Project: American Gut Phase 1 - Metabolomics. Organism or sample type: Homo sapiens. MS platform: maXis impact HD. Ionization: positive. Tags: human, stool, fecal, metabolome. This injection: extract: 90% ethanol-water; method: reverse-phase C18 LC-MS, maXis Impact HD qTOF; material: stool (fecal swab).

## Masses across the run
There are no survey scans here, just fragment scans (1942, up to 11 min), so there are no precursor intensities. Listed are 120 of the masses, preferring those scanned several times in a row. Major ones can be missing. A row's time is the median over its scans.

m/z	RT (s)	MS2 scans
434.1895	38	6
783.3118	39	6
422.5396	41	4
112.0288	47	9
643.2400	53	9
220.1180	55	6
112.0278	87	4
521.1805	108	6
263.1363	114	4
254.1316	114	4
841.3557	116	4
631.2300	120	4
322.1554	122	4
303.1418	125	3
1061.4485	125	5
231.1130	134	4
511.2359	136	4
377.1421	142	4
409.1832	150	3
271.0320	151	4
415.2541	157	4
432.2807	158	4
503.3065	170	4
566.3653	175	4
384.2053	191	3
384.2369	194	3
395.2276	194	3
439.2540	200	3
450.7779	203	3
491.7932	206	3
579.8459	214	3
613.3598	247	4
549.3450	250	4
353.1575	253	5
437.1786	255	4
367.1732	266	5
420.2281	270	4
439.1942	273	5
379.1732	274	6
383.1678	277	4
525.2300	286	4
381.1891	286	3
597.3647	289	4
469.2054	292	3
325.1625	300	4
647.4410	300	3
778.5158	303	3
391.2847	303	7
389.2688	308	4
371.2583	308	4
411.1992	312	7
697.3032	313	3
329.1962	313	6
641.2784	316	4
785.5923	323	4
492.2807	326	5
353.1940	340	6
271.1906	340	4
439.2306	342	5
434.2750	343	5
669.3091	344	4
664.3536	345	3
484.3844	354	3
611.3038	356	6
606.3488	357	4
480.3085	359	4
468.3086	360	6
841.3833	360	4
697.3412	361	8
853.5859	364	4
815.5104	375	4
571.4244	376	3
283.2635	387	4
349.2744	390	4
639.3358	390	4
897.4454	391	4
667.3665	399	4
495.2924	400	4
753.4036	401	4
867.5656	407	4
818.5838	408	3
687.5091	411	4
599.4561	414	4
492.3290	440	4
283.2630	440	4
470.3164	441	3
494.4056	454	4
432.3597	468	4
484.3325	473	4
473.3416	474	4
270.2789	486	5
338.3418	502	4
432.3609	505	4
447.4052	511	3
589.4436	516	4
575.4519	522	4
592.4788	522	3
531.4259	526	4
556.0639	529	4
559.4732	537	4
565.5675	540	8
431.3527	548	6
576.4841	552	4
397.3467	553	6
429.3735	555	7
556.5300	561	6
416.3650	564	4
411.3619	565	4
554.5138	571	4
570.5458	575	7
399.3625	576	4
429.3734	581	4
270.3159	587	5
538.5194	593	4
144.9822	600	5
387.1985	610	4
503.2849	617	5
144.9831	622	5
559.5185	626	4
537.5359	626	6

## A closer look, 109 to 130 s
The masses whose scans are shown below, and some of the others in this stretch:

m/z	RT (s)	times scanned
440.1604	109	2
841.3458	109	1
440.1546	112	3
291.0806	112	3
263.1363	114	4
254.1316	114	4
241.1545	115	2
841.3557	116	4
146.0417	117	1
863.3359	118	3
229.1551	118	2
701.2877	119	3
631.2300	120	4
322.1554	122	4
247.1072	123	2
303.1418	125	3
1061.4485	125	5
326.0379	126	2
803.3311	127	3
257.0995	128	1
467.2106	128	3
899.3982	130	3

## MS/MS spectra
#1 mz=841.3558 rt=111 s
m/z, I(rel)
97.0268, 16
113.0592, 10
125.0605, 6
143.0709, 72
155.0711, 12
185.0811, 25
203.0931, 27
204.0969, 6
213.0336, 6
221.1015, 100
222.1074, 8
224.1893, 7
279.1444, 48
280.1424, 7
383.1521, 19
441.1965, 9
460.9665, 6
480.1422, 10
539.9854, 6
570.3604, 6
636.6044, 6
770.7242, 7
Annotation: C33H61O24+; most likely C33H60O24 as [M+H]+. No structure assigned. Confidence 0.74.
Peaks: 113.0592 C6H9O2+; 125.0605 C7H9O2+; 143.0709 C7H11O3+; 155.0711 C8H11O3+; 185.0811 C9H13O4+; 221.1015 C9H17O6+; 279.1444 C12H23O7+; 441.1965 C18H33O12+

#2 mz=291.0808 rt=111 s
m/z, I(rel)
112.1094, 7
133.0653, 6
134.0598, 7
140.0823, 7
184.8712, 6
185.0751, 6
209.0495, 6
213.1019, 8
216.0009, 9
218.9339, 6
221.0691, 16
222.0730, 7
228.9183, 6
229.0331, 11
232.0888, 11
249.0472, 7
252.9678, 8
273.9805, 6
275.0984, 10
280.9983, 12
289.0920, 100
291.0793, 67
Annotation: Small ions: 140.0823 C6H10N3O+, 134.0598 C8H8NO+.

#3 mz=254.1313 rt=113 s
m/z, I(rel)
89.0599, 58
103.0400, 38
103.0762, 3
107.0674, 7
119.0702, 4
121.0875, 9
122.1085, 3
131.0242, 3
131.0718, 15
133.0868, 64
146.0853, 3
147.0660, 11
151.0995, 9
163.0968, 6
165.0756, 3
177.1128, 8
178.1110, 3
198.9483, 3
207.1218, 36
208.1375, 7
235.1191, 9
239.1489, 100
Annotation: No confident match or formula.

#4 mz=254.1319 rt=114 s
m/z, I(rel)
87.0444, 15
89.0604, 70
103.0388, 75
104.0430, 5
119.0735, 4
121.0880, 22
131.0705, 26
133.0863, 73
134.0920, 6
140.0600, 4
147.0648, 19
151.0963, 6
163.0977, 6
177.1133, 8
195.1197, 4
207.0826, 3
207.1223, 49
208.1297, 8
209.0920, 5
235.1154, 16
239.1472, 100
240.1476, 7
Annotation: Not annotated.

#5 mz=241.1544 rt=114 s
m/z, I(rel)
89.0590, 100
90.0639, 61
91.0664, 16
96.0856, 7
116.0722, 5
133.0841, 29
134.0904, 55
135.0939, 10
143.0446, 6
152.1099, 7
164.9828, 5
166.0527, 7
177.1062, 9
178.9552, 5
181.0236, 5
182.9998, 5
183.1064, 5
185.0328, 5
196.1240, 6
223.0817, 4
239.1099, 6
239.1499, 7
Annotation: Best ion formula, uncertain: C12H21N2O3+. This scan alone may not settle the call.

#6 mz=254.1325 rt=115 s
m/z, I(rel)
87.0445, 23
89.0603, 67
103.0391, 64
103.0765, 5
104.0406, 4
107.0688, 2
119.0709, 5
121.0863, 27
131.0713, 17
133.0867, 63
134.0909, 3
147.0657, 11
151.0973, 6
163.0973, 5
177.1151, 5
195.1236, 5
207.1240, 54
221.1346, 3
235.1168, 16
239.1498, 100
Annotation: Unassigned.

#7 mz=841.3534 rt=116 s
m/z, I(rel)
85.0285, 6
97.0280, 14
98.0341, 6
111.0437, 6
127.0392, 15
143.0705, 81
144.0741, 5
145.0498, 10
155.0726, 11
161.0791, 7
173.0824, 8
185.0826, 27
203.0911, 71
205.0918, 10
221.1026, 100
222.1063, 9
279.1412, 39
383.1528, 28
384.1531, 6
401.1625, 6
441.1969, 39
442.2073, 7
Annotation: C33H61O24+; most likely C33H60O24 as [M+H]+. No structure assigned. Confidence 0.76.
Peaks: 85.0285 C4H5O2+; 97.0280 C5H5O2+; 111.0437 C6H7O2+; 127.0392 C6H7O3+; 143.0705 C7H11O3+; 145.0498 C6H9O4+; 203.0911 C9H15O5+; 221.1026 C9H17O6+; 441.1969 C18H33O12+

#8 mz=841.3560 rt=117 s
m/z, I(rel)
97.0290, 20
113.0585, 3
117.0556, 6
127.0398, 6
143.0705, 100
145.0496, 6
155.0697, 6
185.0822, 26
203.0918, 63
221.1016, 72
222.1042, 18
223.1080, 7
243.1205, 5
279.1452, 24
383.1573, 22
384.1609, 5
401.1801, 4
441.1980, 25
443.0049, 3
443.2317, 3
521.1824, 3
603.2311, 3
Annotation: C33H61O24+; most likely C33H60O24 as [M+H]+. No structure assigned. Confidence 0.76.
Peaks: 97.0290 C5H5O2+; 117.0556 C5H9O3+; 127.0398 C6H7O3+; 143.0705 C7H11O3+; 145.0496 C6H9O4+; 155.0697 C8H11O3+; 203.0918 C9H15O5+; 221.1016 C9H17O6+; 441.1980 C18H33O12+

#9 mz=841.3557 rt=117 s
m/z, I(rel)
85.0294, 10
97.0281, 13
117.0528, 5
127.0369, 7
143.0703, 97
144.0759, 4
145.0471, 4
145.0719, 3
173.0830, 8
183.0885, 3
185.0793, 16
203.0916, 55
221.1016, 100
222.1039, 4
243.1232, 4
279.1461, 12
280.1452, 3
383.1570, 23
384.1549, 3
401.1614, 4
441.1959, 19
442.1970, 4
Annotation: Best ion formula, uncertain: C33H61O24+. Confidence 0.78.
Peaks: 85.0294 C4H5O2+; 97.0281 C5H5O2+; 143.0703 C7H11O3+; 203.0916 C9H15O5+; 221.1016 C9H17O6+; 441.1959 C18H33O12+

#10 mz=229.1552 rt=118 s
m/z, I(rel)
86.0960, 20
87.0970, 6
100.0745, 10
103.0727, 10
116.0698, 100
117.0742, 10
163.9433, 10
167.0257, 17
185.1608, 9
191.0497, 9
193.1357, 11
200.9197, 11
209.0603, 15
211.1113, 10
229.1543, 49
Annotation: C11H21N2O3+; most likely C11H20N2O3 as [M+H]+. No structure assigned. This scan alone may not settle the call. Confidence 0.91.
Possible structures for C11H20N2O3 [M+H]+ (probability): H-Ile-Pro-OH, CCC(C)C(N)C(=O)N1CCCC1C(=O)O, p=9%; Leucylproline, CC(C)CC(N)C(=O)N1CCCC1C(=O)O, p=7%; something else, p=84%
Peaks: 86.0960 C5H12N+; 116.0698 C5H10NO2+; 229.1543 C11H21N2O3+ (precursor)

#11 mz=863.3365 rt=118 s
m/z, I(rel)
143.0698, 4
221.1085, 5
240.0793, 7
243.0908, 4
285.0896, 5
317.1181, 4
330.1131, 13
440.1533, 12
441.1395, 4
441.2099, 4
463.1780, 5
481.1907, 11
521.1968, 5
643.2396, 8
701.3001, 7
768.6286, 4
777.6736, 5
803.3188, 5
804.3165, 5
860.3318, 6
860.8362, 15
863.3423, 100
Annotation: Comes out with scan 1, and together they fit one molecule, C33H60O24, as [M+H]+ there and [M+Na]+ here. That would make the ion C33H60NaO24+.

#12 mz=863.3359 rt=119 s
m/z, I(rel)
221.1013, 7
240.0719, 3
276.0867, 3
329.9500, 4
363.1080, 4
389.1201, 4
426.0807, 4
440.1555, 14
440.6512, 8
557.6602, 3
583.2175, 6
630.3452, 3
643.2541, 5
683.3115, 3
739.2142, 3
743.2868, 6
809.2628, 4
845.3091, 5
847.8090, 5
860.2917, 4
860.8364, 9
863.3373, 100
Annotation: Appears at about the same time as scan 1, and together they fit one molecule, C33H60O24, as [M+H]+ there and [M+Na]+ here. So this ion is probably C33H60NaO24+.

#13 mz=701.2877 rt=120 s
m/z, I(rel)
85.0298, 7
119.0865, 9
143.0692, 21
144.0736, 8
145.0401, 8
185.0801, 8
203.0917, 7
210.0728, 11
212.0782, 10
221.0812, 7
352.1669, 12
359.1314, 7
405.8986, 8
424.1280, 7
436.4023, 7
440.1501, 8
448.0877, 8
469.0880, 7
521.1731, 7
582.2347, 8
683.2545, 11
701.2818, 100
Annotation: No annotation.

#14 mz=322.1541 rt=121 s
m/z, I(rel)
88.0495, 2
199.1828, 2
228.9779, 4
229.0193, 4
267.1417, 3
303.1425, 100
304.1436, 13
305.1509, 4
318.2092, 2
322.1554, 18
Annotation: Best ion formula, uncertain: C19H20N3O2+. This scan alone may not settle the call.

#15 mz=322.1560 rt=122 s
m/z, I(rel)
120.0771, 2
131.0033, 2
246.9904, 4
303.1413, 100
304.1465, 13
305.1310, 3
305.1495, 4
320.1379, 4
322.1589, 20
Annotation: Best ion formula, uncertain: C19H20N3O2+. This scan alone may not settle the call.

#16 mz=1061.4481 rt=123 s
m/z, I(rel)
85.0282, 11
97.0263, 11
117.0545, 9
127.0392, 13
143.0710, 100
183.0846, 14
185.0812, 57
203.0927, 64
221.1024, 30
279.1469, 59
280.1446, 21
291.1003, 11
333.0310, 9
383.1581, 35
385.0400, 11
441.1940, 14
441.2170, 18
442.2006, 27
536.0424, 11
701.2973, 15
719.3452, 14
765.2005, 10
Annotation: Small ions: 127.0392 C6H7O3+, 117.0545 C5H9O3+, 85.0282 C4H5O2+.

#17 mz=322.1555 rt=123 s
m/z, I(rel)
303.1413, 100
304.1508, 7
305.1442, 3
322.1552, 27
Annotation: Best ion formula, uncertain: C19H20N3O2+. This scan alone may not settle the call.

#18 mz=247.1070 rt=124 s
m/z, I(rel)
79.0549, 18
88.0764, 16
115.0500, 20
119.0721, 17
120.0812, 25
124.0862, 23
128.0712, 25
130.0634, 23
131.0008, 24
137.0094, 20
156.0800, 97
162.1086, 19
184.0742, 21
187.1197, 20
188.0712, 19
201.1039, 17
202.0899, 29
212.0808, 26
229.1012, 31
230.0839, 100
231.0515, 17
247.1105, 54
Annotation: Small ions: 128.0712 C6H10NO2+, 120.0812 C8H10N+, 115.0500 C4H7N2O2+. Possible markers: 120.0812 (phenylalanine immonium).

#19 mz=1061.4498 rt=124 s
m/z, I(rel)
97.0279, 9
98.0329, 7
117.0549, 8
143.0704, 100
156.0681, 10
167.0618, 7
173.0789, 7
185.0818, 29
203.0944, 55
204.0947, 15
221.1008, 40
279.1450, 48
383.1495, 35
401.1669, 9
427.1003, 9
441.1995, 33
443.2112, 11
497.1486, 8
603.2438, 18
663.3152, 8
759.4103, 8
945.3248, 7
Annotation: Small ions: 143.0704 C7H11O3+, 117.0549 C5H9O3+.

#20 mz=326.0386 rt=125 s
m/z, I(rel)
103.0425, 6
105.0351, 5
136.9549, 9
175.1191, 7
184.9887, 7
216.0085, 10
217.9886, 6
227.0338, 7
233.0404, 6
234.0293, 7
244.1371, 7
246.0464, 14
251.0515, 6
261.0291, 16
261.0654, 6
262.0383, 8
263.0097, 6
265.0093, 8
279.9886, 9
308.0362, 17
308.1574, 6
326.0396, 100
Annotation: Best ion formula, uncertain: C11H12N5O3S2+. This scan alone may not settle the call.

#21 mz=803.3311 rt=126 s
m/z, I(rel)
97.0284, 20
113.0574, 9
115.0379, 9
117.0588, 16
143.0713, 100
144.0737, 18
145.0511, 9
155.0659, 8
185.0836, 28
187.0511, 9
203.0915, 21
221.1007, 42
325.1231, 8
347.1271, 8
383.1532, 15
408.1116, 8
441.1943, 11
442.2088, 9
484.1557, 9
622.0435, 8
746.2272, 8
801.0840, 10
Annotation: Small ions: 145.0511 C7H5N4+, 97.0284 C5H5O2+.

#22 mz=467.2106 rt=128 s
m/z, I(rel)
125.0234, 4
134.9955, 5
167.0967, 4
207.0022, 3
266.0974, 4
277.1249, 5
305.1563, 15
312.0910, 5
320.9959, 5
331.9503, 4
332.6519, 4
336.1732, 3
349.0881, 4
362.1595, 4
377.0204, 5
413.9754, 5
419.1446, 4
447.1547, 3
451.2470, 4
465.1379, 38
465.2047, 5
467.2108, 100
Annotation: Best ion formula, uncertain: C18H36NaO12+. This scan alone may not settle the call.

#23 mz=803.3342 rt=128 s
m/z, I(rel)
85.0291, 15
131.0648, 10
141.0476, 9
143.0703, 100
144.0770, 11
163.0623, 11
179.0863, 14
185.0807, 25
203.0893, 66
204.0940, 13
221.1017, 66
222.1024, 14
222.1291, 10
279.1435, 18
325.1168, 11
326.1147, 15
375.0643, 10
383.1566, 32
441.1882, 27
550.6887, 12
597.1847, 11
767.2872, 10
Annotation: Small ions: 144.0770 C5H10N3O2+, 143.0703 C7H11O3+.

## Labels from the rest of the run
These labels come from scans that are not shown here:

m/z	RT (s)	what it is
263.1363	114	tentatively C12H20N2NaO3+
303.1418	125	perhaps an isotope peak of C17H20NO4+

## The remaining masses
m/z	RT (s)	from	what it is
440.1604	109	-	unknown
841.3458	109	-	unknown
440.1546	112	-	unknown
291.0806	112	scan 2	unknown
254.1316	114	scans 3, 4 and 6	unknown
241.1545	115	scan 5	tentatively C12H21N2O3+
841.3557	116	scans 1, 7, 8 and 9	probably C33H60O24 [M+H]+
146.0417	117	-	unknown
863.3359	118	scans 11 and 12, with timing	probably [M+Na]+ of the molecule that gives 841.3557 (C33H60O24)
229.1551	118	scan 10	probably C11H20N2O3 [M+H]+
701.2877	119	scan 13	unknown
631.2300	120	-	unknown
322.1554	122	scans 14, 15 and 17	tentatively C19H20N3O2+
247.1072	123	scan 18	unknown
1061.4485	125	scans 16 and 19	unknown
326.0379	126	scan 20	tentatively C11H12N5O3S2+
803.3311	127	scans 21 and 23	unknown
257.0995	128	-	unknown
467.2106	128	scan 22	tentatively C18H36NaO12+
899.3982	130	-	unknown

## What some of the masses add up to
- At 116 s, 2 masses probably come from one molecule, C33H60O24: 841.3557 [M+H]+ and 863.3359 [M+Na]+.